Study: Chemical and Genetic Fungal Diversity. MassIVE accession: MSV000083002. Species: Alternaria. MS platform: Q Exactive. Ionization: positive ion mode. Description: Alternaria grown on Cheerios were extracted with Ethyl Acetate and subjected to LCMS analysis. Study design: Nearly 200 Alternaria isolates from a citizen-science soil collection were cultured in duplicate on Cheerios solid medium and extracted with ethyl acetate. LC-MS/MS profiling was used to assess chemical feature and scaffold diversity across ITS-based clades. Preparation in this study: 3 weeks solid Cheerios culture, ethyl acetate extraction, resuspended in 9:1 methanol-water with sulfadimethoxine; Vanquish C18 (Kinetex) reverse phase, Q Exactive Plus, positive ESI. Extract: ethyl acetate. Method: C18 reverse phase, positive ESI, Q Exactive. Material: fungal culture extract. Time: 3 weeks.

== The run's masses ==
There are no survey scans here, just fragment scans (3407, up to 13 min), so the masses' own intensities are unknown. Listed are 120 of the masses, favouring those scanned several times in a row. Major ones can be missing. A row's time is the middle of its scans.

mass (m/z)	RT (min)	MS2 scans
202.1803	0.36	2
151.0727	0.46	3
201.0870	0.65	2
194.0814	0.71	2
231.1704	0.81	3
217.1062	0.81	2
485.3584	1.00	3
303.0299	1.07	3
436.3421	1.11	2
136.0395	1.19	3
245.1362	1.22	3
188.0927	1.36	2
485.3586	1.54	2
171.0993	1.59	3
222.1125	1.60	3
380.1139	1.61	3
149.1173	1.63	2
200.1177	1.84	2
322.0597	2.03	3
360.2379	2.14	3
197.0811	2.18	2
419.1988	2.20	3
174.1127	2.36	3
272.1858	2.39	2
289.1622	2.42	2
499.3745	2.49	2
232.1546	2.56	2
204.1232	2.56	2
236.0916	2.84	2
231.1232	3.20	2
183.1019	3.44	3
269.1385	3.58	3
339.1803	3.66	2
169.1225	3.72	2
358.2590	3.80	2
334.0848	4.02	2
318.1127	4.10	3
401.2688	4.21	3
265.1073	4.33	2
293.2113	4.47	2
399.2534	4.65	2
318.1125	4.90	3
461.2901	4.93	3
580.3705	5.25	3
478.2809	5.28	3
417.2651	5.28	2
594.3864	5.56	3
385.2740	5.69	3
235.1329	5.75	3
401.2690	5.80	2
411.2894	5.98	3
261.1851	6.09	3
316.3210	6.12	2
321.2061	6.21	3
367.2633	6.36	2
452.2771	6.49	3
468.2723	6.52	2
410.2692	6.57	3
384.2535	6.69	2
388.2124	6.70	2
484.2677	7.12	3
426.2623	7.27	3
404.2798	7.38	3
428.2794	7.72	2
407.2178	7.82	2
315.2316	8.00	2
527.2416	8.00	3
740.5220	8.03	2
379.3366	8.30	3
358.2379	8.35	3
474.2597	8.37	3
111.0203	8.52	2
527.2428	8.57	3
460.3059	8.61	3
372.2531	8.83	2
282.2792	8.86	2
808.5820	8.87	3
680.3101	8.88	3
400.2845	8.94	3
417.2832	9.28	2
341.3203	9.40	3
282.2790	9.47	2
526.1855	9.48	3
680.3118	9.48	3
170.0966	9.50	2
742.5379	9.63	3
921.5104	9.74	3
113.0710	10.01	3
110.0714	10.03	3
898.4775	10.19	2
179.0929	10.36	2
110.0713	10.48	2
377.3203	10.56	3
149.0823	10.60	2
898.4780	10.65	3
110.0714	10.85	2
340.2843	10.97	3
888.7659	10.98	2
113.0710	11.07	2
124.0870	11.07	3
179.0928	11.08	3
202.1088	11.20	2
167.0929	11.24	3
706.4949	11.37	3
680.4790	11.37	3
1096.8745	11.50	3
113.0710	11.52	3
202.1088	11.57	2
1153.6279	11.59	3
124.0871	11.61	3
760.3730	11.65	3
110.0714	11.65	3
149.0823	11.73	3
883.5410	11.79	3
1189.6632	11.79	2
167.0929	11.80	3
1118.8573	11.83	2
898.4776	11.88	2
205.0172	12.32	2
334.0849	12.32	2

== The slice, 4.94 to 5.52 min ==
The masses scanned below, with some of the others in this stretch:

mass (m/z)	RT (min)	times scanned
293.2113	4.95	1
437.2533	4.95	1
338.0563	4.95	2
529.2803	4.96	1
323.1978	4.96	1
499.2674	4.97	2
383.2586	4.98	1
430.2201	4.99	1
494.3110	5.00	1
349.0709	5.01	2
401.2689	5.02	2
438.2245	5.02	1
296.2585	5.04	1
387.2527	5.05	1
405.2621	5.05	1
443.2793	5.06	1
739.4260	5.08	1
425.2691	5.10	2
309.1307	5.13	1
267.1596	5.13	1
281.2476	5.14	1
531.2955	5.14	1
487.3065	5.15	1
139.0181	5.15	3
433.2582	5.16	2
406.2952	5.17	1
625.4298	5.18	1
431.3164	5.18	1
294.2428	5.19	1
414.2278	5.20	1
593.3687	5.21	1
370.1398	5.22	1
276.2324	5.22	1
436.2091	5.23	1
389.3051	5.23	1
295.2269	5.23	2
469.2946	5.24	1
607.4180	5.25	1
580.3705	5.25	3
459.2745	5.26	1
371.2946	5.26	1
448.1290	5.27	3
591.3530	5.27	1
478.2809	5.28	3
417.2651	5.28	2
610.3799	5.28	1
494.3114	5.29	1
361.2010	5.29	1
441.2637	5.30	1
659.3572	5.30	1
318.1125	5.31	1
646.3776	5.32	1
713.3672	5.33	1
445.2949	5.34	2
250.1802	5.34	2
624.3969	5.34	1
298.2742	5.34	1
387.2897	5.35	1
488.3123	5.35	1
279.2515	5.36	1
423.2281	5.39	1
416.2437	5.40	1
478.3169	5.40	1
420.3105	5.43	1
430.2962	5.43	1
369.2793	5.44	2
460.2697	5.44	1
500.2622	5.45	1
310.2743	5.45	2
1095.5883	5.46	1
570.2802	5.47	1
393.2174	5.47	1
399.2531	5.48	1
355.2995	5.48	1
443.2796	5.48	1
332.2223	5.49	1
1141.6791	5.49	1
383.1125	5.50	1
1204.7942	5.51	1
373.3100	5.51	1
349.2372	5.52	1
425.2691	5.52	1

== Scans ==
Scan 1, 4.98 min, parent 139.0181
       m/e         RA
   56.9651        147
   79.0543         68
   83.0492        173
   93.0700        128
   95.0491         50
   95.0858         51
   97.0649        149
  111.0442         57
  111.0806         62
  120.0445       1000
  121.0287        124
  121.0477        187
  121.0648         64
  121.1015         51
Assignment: Reads as calcium adduct ion (CaC4H7N2O+). A better scan would help confirm this.

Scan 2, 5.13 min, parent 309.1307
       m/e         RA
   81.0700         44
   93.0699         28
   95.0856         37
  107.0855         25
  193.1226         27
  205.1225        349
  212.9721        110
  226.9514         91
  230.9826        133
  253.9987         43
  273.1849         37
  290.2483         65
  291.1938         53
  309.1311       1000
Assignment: Ion formula probably C14H22NaO6+. A better scan would help confirm this.

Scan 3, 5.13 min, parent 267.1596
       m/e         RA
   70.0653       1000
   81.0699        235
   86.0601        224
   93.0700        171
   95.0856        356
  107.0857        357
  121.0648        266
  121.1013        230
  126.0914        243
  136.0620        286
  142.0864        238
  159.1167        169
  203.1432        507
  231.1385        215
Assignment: Mass differences fit 2 H2O to 231.1385, CH2O2 + H2O to 203.1432, C6H10O4 to 121.1013. Fragments with one fitting formula: 159.1167 C12H15+, 121.1013 C9H13+, 121.0648 C8H9O+, 107.0857 C8H11+, 95.0856 C7H11+, 93.0700 C7H9+, 86.0601 C4H8NO+, 81.0699 C6H9+, 70.0653 C4H8N+. Often a marker: 70.0653 (proline immonium); isomers are possible. No formula scored well. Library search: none.

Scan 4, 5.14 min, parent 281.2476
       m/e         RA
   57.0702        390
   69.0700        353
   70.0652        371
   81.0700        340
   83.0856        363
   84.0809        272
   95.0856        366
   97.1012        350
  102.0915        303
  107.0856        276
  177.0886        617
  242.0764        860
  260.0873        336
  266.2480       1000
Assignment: Fragments with one fitting formula: 107.0856 C8H11+, 97.1012 C7H13+, 95.0856 C7H11+, 83.0856 C6H11+, 81.0700 C6H9+, 70.0652 C4H8N+, 69.0700 C5H9+, 57.0702 C4H9+. Often a marker: 70.0652 (proline immonium); isomers are possible. No formula scored well. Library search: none.

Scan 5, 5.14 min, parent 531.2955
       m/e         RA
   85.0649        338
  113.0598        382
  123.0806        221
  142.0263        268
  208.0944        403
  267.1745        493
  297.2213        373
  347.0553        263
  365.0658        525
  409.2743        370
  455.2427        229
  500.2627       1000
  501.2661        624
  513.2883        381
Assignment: Fragments with one fitting formula: 123.0806 C8H11O+, 113.0598 C6H9O2+, 85.0649 C5H9O+. No formula scored well. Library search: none.

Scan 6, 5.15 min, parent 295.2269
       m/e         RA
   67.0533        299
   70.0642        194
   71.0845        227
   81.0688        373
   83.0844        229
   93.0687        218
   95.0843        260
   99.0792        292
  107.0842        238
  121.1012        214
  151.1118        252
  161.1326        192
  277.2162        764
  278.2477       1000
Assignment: Mass differences fit H2O to 277.2162. Fragments with one fitting formula: 161.1326 C12H17+, 151.1118 C10H15O+, 121.1012 C9H13+. No formula scored well. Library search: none.

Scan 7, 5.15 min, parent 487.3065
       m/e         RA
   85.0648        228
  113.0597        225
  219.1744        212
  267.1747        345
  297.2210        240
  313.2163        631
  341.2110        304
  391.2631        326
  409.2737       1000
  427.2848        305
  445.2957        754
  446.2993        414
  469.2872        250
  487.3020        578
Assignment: Mass differences fit C2H2O to 445.2957, C2H4O2 to 427.2848. Fragments with one fitting formula: 113.0597 C6H9O2+, 85.0648 C5H9O+. Candidate ion formulas, none certain: C29H43O6+, score 0.32. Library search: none.

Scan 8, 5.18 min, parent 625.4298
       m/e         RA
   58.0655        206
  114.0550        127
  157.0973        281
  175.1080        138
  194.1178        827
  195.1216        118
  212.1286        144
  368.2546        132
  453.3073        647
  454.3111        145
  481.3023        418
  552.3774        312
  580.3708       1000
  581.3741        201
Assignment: C31H57N6O7+; most likely C31H53N5O7 as [M+NH4]+. No structure assigned.
Ranked candidates for C31H53N5O7 [M+NH4]+: CCC(C)C1NC(=O)C2CCCN2C(=O)C(C(C)CC)OC(=O)CCNC(=O)C(C)N(C)C(=O)C(C(C)CC)N(C)C1=O, p=19% | something else, p=81%
Annotated peaks: 58.0655 = C3H8N+ | 114.0550 = C5H8NO2+ | 157.0973 = C7H13N2O2+ | 175.1080 = C7H15N2O3+ | 194.1178 = C11H16NO2+ | 212.1286 = C11H18NO3+ | 368.2546 = C19H34N3O4+ | 453.3073 = C23H41N4O5+ | 481.3023 = C24H41N4O6+ | 580.3708 = C29H50N5O7+ (C2H7N lost)

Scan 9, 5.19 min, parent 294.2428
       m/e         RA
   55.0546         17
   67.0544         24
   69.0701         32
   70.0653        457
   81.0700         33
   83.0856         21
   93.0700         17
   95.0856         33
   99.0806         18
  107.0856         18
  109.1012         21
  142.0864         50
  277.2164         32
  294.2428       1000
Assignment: The ion is C18H32NO2+.
Annotated peaks: 67.0544 = C5H7+ | 69.0701 = C5H9+ | 81.0700 = C6H9+ | 83.0856 = C6H11+ | 95.0856 = C7H11+ | 109.1012 = C8H13+ | 277.2164 = C18H29O2+ (NH3 lost) | 294.2428 = precursor

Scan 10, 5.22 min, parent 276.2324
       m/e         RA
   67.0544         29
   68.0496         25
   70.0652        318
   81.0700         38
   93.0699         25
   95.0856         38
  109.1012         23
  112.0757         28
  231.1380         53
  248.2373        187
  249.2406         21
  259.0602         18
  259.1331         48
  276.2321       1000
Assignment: Ion formula probably C18H30NO+.
Annotated peaks: 67.0544 = C5H7+ | 68.0496 = C4H6N+ | 70.0652 = C4H8N+ | 81.0700 = C6H9+ | 93.0699 = C7H9+ | 95.0856 = C7H11+ | 109.1012 = C8H13+ | 112.0757 = C6H10NO+ | 248.2373 = C17H30N+ (CO lost) | 276.2321 = precursor

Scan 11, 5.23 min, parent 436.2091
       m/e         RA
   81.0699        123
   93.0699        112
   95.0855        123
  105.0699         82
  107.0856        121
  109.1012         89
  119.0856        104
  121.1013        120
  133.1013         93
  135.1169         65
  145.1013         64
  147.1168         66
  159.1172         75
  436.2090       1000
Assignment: Ion formula probably C24H31NNaO5+. This ion alone may not settle the call.
Annotated peaks: 81.0699 = C6H9+ | 93.0699 = C7H9+ | 95.0855 = C7H11+ | 105.0699 = C8H9+ | 107.0856 = C8H11+ | 109.1012 = C8H13+ | 119.0856 = C9H11+ | 121.1013 = C9H13+ | 133.1013 = C10H13+ | 135.1169 = C10H15+ | 145.1013 = C11H13+ | 147.1168 = C11H15+ | 159.1172 = C12H15+ | 436.2090 = precursor

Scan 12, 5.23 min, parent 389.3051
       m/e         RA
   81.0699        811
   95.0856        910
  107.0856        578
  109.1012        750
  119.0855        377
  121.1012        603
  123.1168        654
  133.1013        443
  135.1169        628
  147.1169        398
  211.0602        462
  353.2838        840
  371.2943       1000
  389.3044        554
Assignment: The ion is C25H41O3+.
Annotated peaks: 81.0699 = C6H9+ | 95.0856 = C7H11+ | 107.0856 = C8H11+ | 109.1012 = C8H13+ | 119.0855 = C9H11+ | 121.1012 = C9H13+ | 123.1168 = C9H15+ | 133.1013 = C10H13+ | 135.1169 = C10H15+ | 147.1169 = C11H15+ | 353.2838 = C25H37O+ (2 H2O lost) | 371.2943 = C25H39O2+ (H2O lost) | 389.3044 = precursor

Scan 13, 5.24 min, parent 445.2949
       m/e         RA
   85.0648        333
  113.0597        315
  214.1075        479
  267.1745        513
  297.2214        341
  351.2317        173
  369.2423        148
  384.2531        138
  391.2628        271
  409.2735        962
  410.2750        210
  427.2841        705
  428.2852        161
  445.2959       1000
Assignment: C27H41O5+; most likely C27H40O5 as [M+H]+. No structure assigned.
Annotated peaks: 85.0648 = C5H9O+ | 113.0597 = C6H9O2+ | 267.1745 = C19H23O+ | 297.2214 = C21H29O+ | 351.2317 = C24H31O2+ | 369.2423 = C24H33O3+ (C3H8O2 lost) | 391.2628 = C27H35O2+ (3 H2O lost) | 409.2735 = C27H37O3+ (2 H2O lost) | 427.2841 = C27H39O4+ (H2O lost) | 445.2959 = precursor

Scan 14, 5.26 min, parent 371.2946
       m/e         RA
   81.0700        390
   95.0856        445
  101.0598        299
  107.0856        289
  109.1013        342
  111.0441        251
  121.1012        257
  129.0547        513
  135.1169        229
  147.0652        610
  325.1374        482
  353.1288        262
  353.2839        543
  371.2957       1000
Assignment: The ion is C25H39O2+.
Annotated peaks: 81.0700 = C6H9+ | 95.0856 = C7H11+ | 101.0598 = C5H9O2+ | 107.0856 = C8H11+ | 109.1013 = C8H13+ | 111.0441 = C6H7O2+ | 121.1012 = C9H13+ | 135.1169 = C10H15+ | 353.2839 = C25H37O+ (H2O lost) | 371.2957 = precursor

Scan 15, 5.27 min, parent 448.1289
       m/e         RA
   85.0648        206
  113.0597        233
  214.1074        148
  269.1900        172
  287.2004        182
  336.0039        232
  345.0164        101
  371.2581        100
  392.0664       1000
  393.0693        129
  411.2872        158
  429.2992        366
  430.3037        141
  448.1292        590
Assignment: Mass differences fit C4H8 to 392.0664. Fragments with one fitting formula: 113.0597 C6H9O2+, 85.0648 C5H9O+. No formula scored well. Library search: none.

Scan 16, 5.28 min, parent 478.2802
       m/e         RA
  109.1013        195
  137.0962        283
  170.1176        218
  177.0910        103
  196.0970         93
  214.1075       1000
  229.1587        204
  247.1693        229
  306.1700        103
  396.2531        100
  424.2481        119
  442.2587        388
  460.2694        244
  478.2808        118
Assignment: The ion is C26H40NO7+.
Annotated peaks: 109.1013 = C8H13+ | 137.0962 = C9H13O+ | 170.1176 = C9H16NO2+ | 177.0910 = C11H13O2+ | 196.0970 = C10H14NO3+ | 214.1075 = C10H16NO4+ | 229.1587 = C16H21O+ | 247.1693 = C16H23O2+ | 306.1700 = C17H24NO4+ | 396.2531 = C25H34NO3+ | 424.2481 = C26H34NO4+ (3 H2O lost) | 442.2587 = C26H36NO5+ (2 H2O lost) | 460.2694 = C26H38NO6+ (H2O lost) | 478.2808 = precursor

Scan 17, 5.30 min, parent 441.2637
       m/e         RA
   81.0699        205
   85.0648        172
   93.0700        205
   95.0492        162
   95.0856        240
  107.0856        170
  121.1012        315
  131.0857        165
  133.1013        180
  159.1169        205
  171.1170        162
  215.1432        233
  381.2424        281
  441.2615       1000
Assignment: Ion formula probably C27H37O5+. A better scan would help confirm this.
Annotated peaks: 81.0699 = C6H9+ | 85.0648 = C5H9O+ | 93.0700 = C7H9+ | 95.0492 = C6H7O+ | 95.0856 = C7H11+ | 107.0856 = C8H11+ | 121.1012 = C9H13+ | 131.0857 = C10H11+ | 133.1013 = C10H13+ | 159.1169 = C12H15+ | 171.1170 = C13H15+ | 215.1432 = C15H19O+ | 381.2424 = C25H33O3+ (C2H4O2 lost) | 441.2615 = precursor

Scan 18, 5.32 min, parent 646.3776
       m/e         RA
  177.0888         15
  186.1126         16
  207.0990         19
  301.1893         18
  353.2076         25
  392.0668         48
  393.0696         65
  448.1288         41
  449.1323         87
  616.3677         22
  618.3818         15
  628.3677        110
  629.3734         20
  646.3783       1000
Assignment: C31H53N5NaO8+; most likely C31H53N5O8 as [M+Na]+. No structure assigned.

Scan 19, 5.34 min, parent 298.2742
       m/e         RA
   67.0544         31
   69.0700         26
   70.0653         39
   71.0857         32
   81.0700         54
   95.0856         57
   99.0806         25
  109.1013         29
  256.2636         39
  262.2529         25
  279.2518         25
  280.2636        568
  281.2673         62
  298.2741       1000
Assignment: Tentatively the lipid SPB 18:2;O2 (C18H35NO2, [M+H]+).
Annotated peaks: 67.0544 = C5H7+ | 69.0700 = C5H9+ | 70.0653 = C4H8N+ | 71.0857 = C5H11+ | 81.0700 = C6H9+ | 95.0856 = C7H11+ | 99.0806 = C6H11O+ | 109.1013 = C8H13+ | 256.2636 = C16H34NO+ (C2H2O lost) | 262.2529 = C18H32N+ (2 H2O lost) | 280.2636 = C18H34NO+ (H2O lost) | 298.2741 = precursor

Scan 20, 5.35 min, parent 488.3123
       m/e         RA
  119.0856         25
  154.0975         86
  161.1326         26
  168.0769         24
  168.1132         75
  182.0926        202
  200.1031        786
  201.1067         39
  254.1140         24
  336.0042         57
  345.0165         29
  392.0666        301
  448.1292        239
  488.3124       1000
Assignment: Fragments with one fitting formula: 168.1132 C8H14N3O+, 154.0975 C7H12N3O+. No formula scored well. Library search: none.

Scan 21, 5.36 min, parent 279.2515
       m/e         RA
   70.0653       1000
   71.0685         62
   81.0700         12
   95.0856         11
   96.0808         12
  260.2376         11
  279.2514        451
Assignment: Ion formula probably C18H32NO+. The selected precursor is its M+1 isotope peak.

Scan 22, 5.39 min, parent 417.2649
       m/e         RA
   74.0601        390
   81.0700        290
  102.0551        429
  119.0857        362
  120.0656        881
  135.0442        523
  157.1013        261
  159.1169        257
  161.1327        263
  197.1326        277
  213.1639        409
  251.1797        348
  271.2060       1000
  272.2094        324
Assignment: The ion is C25H37O5+. A better scan would help confirm this.
Annotated peaks: 81.0700 = C6H9+ | 119.0857 = C9H11+ | 135.0442 = C8H7O2+ | 157.1013 = C12H13+ | 159.1169 = C12H15+ | 161.1327 = C12H17+ | 197.1326 = C15H17+ | 213.1639 = C16H21+ | 251.1797 = C19H23+ | 271.2060 = C19H27O+

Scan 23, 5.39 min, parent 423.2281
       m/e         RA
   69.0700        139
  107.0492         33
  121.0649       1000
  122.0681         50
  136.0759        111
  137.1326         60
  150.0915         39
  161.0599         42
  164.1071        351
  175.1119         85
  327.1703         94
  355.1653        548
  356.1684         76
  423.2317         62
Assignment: Likely Alternarizine B, COc1ccc(CC2C(=O)NC(Cc3ccc(OCC=C(C)C)cc3)C(=O)N2C)cc1 or a close isomer (C25H30N2O4, [M+H]+). Class: Carboxylic acids and derivatives.
Annotated peaks: 69.0700 = C5H9+ | 121.0649 = C8H9O+ | 136.0759 = C8H10NO+ | 137.1326 = C10H17+ | 161.0599 = C10H9O2+ | 164.1071 = C10H14NO+ | 175.1119 = C12H15O+ | 327.1703 = C19H23N2O3+ (C6H8O lost) | 355.1653 = C20H23N2O4+ (C5H8 lost) | 423.2317 = precursor

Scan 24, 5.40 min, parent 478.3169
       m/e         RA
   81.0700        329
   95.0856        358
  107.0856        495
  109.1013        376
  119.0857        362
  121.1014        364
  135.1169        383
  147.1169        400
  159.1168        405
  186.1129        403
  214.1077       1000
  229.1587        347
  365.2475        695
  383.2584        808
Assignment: The ion is C27H44NO6+.
Annotated peaks: 81.0700 = C6H9+ | 95.0856 = C7H11+ | 107.0856 = C8H11+ | 109.1013 = C8H13+ | 119.0857 = C9H11+ | 121.1014 = C9H13+ | 135.1169 = C10H15+ | 147.1169 = C11H15+ | 159.1168 = C12H15+ | 186.1129 = C9H16NO3+ | 214.1077 = C10H16NO4+ | 229.1587 = C16H21O+ | 365.2475 = C25H33O2+ | 383.2584 = C25H35O3+

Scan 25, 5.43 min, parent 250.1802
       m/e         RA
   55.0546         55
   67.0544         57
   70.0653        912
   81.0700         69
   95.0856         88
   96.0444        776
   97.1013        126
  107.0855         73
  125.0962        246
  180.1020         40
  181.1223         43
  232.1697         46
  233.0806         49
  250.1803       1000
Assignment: [M+H]+ of C15H23NO2; best candidate, uncertain: 1-(2,3-dihydro-1H-pyrrol-1-yl)-2-methyldec-8-ene-1,3-dione, CC=CCCCCC(=O)C(C)C(=O)N1C=CCC1. Class: Organooxygen compounds.
Ranked candidates for C15H23NO2 [M+H]+: 1-(2,3-dihydro-1H-pyrrol-1-yl)-2-methyldec-8-ene-1,3-dione, CC=CCCCCC(=O)C(C)C(=O)N1C=CCC1, p=50% | something else, p=50%
Annotated peaks: 55.0546 = C4H7+ | 67.0544 = C5H7+ | 70.0653 = C4H8N+ | 81.0700 = C6H9+ | 95.0856 = C7H11+ | 96.0444 = C5H6NO+ | 97.1013 = C7H13+ | 107.0855 = C8H11+ | 125.0962 = C8H13O+ | 180.1020 = C10H14NO2+ (C5H10 lost) | 181.1223 = C11H17O2+ (C4H7N lost) | 232.1697 = C15H22NO+ (H2O lost) | 250.1803 = precursor

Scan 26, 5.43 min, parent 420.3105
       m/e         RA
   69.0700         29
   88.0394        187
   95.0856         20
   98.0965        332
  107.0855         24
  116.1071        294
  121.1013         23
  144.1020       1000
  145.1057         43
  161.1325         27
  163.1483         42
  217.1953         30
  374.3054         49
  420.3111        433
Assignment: The ion is C25H42NO4+.
Annotated peaks: 88.0394 = C3H6NO2+ | 98.0965 = C6H12N+ | 116.1071 = C6H14NO+ | 144.1020 = C7H14NO2+ | 163.1483 = C12H19+ | 374.3054 = C24H40NO2+ (CH2O2 lost) | 420.3111 = precursor

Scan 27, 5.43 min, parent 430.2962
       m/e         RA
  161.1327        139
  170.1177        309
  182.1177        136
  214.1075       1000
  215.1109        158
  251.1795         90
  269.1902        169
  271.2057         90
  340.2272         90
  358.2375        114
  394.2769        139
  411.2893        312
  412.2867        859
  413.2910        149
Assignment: [M+H]+ of C26H39NO4; best candidate, uncertain: CCC(C)c1c(O)c(C(=O)C2C3C(C)CC(C)CC3C=CC2C2(C)OC2C)c(O)n1C.
Ranked candidates for C26H39NO4 [M+H]+: CCC(C)c1c(O)c(C(=O)C2C3C(C)CC(C)CC3C=CC2C2(C)OC2C)c(O)n1C, p=55% | C=C(C(C)O)C1C=CC2CC(C)CC(C)C2C1C(O)=C1C(=O)C(C(C)CC)N(C)C1=O, p=6% | CC1=CC2CC(C)CC(C)C2C(C(=O)C2=C(O)C(C(C)C)N(C)C2=O)C1C1(C)OC1C, p=5% | CC(C)CC1C(=O)C(=C(O)C2C3C(C)CC(C)CC3C=CC2C2(C)OC2C)C(=O)N1C, p=3% | something else, p=31%
Annotated peaks: 161.1327 = C12H17+ | 170.1177 = C9H16NO2+ | 182.1177 = C10H16NO2+ | 214.1075 = C10H16NO4+ | 251.1795 = C19H23+ | 269.1902 = C19H25O+ | 271.2057 = C19H27O+ | 340.2272 = C22H30NO2+ (C4H10O2 lost) | 358.2375 = C22H32NO3+ (C4H8O lost)

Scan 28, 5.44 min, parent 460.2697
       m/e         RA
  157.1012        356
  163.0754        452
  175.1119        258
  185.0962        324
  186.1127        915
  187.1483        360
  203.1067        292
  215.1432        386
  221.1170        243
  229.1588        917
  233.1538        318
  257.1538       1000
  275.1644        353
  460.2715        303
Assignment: The ion is C26H38NO6+.
Annotated peaks: 157.1012 = C12H13+ | 163.0754 = C10H11O2+ | 175.1119 = C12H15O+ | 185.0962 = C13H13O+ | 186.1127 = C9H16NO3+ | 187.1483 = C14H19+ | 203.1067 = C13H15O2+ | 215.1432 = C15H19O+ | 221.1170 = C13H17O3+ | 229.1588 = C16H21O+ | 233.1538 = C15H21O2+ | 257.1538 = C17H21O2+ | 275.1644 = C17H23O3+ | 460.2715 = precursor

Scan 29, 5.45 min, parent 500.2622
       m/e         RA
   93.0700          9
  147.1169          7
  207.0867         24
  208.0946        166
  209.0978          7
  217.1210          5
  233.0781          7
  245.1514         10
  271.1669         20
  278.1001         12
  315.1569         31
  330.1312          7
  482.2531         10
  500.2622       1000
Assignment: C26H39NNaO7+; most likely C26H39NO7 as [M+Na]+. No structure assigned.
Annotated peaks: 93.0700 = C7H9+ | 207.0867 = C8H15O6+ | 208.0946 = C9H15NNaO3+ | 233.0781 = C11H14NaO4+ | 245.1514 = C14H22NaO2+ | 271.1669 = C16H24NaO2+ | 278.1001 = C12H17NNaO5+ | 315.1569 = C17H24NaO4+ | 330.1312 = C16H21NNaO5+ | 482.2531 = C26H37NNaO6+ (H2O lost) | 500.2622 = precursor

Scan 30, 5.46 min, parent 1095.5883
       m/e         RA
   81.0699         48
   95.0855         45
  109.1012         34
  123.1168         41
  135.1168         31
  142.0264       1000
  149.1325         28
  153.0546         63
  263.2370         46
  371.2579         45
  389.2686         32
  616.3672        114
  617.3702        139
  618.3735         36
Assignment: [2M+H]+ of C26H46NO9P; best candidate, uncertain: AKML D, CC1CCCC=CCCCCCCCCC(O)C(O)C2OC2C(OP(=O)(O)OCCN)CC=CC(=O)O1. This ion alone may not settle the call.
Annotated peaks: 81.0699 = C6H9+ | 95.0855 = C7H11+ | 123.1168 = C9H15+ | 142.0264 = C2H9NO4P+ | 153.0546 = C8H9O3+ | 263.2370 = C18H31O+

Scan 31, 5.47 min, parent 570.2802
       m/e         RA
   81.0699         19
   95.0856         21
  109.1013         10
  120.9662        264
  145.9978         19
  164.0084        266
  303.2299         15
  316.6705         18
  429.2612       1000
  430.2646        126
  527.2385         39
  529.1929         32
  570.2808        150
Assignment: Likely AKML D, CC1CCCC=CCCCCCCCCC(O)C(O)C2OC2C(OP(=O)(O)OCCN)CC=CC(=O)O1 (C26H46NO9P, [M+Na]+).
Ranked candidates for C26H46NO9P [M+Na]+: AKML D, CC1CCCC=CCCCCCCCCC(O)C(O)C2OC2C(OP(=O)(O)OCCN)CC=CC(=O)O1, p=73% | something else, p=27%
Annotated peaks: 164.0084 = C2H8NNaO4P+ | 429.2612 = C24H38NaO5+ | 570.2808 = precursor

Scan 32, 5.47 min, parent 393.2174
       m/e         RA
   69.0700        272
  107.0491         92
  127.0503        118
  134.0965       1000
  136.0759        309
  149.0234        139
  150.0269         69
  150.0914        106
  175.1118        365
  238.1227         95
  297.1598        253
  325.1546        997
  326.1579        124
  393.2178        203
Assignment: Likely Alternarizine A, CC(C)=CCOc1ccc(CC2NC(=O)C(Cc3ccccc3)N(C)C2=O)cc1 or a close isomer (C24H28N2O3, [M+H]+). Class: Carboxylic acids and derivatives.
Annotated peaks: 69.0700 = C5H9+ | 107.0491 = C7H7O+ | 127.0503 = C5H7N2O2+ | 134.0965 = C9H12N+ | 136.0759 = C8H10NO+ | 149.0234 = C8H5O3+ | 150.0914 = C9H12NO+ | 175.1118 = C12H15O+ | 238.1227 = C16H16NO+ | 297.1598 = C18H21N2O2+ (C6H8O lost) | 325.1546 = C19H21N2O3+ (C5H8 lost) | 393.2178 = precursor

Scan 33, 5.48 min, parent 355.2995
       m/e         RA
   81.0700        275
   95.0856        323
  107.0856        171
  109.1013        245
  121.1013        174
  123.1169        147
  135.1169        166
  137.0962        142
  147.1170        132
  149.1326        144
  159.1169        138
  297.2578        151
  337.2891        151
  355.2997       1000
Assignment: The ion is C25H39O+.
Annotated peaks: 81.0700 = C6H9+ | 95.0856 = C7H11+ | 107.0856 = C8H11+ | 109.1013 = C8H13+ | 121.1013 = C9H13+ | 123.1169 = C9H15+ | 135.1169 = C10H15+ | 137.0962 = C9H13O+ | 147.1170 = C11H15+ | 149.1326 = C11H17+ | 159.1169 = C12H15+ | 297.2578 = C22H33+ (C3H6O lost) | 337.2891 = C25H37+ (H2O lost) | 355.2997 = precursor

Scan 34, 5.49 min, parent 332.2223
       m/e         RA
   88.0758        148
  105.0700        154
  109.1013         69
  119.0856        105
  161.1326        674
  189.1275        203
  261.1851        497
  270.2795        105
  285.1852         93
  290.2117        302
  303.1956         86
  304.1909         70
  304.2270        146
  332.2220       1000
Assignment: The ion is C20H30NO3+.
Annotated peaks: 88.0758 = C4H10NO+ | 105.0700 = C8H9+ | 109.1013 = C8H13+ | 119.0856 = C9H11+ | 161.1326 = C12H17+ | 189.1275 = C13H17O+ | 261.1851 = C17H25O2+ (C3H5NO lost) | 285.1852 = C19H25O2+ (CH5NO lost) | 290.2117 = C18H28NO2+ (C2H2O lost) | 303.1956 = C19H27O3+ (CH3N lost) | 304.1909 = C18H26NO3+ (C2H4 lost) | 304.2270 = C19H30NO2+ (CO lost) | 332.2220 = precursor

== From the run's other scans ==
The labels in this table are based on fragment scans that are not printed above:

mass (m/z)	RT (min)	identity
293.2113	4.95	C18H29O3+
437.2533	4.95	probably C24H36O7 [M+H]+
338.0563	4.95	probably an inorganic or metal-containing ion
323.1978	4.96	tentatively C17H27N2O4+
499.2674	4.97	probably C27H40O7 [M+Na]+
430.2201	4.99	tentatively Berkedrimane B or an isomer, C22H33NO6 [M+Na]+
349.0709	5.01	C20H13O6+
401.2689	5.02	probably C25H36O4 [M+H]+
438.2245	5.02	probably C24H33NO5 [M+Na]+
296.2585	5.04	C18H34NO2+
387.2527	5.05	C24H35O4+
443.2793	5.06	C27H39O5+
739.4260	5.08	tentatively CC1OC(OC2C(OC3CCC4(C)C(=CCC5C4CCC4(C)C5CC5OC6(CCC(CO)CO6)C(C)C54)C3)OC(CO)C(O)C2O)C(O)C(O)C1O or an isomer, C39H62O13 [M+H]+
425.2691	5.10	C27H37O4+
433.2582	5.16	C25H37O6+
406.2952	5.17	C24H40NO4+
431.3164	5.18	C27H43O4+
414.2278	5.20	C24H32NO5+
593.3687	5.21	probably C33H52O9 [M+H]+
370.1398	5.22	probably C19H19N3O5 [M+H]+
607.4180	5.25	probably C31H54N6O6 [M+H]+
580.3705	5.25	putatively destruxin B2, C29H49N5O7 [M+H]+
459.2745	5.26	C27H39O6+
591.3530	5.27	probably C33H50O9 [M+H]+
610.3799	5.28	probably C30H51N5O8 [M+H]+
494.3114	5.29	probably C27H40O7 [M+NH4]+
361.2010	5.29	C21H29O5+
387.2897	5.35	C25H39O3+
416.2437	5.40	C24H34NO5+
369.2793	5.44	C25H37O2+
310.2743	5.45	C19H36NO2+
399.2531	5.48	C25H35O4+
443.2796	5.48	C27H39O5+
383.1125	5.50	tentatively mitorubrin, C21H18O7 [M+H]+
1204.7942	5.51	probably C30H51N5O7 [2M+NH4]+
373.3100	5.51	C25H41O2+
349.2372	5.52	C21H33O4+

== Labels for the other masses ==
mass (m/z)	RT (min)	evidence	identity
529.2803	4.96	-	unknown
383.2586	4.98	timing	probably [M+H-H2O]+ of the molecule that gives 401.2689 (C25H36O4)
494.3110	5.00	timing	probably [M+NH4]+ of the molecule that gives 499.2674 (C27H40O7)
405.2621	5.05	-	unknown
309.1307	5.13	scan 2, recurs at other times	tentatively C14H22NaO6+ (perhaps background, or a peak's tail)
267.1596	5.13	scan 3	unknown
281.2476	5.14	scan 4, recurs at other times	unknown (perhaps background, or a peak's tail)
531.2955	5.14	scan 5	unknown
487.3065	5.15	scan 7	unknown
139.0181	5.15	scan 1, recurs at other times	probably a calcium adduct ion (perhaps background, or a peak's tail)
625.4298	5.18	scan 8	probably C31H53N5O7 [M+NH4]+
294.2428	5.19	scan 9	C18H32NO2+
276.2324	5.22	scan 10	tentatively C18H30NO+
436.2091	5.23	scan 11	tentatively C24H31NNaO5+
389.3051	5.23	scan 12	C25H41O3+
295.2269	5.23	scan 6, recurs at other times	unknown (perhaps background, or a peak's tail)
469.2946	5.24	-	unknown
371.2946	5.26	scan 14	C25H39O2+
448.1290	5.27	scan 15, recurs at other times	unknown (perhaps background, or a peak's tail)
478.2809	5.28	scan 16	C26H40NO7+
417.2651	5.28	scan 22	probably C25H37O5+
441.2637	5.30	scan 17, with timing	probably [M+H-2H2O]+ of the molecule that gives 494.3114 (C27H40O7)
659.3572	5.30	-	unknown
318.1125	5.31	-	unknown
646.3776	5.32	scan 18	probably C31H53N5O8 [M+Na]+
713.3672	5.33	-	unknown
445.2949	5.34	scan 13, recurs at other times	probably C27H40O5 [M+H]+ (perhaps background, or a peak's tail)
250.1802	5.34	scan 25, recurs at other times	tentatively 1-(2,3-dihydro-1H-pyrrol-1-yl)-2-methyldec-8-ene-1,3-dione, C15H23NO2 [M+H]+ (perhaps background, or a peak's tail)
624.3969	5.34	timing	probably [M+H]+ of the molecule that gives 646.3776 (C31H53N5O8)
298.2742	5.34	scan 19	tentatively SPB 18:2;O2, C18H35NO2 [M+H]+
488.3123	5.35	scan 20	unknown
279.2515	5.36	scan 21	perhaps an isotope peak of C18H32NO+
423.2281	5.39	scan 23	likely Alternarizine B or an isomer, C25H30N2O4 [M+H]+
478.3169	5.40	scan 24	C27H44NO6+
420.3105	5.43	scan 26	C25H42NO4+
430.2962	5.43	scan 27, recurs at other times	tentatively CCC(C)c1c(O)c(C(=O)C2C3C(C)CC(C)CC3C=CC2C2(C)OC2C)c(O)n1C, C26H39NO4 [M+H]+ (perhaps background, or a peak's tail)
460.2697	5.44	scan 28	C26H38NO6+
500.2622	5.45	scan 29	probably C26H39NO7 [M+Na]+
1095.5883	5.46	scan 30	tentatively AKML D, C26H46NO9P [2M+H]+
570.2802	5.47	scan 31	likely AKML D, C26H46NO9P [M+Na]+
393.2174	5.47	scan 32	likely Alternarizine A or an isomer, C24H28N2O3 [M+H]+
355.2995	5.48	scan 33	C25H39O+
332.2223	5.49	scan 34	C20H30NO3+
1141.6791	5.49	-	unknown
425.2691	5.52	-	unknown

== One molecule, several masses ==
- At 4.97 min, 2 masses probably come from one molecule, C27H40O7: 499.2674 [M+Na]+ and 494.3110 [M+NH4]+.
- At 5.02 min, 2 masses probably come from one molecule, C25H36O4: 401.2689 [M+H]+ and 383.2586 [M+H-H2O]+.
- At 5.29 min, 2 masses probably come from one molecule, C27H40O7: 494.3114 [M+NH4]+ and 441.2637 [M+H-2H2O]+.
- At 5.32 min, 2 masses probably come from one molecule, C31H53N5O8: 646.3776 [M+Na]+ and 624.3969 [M+H]+.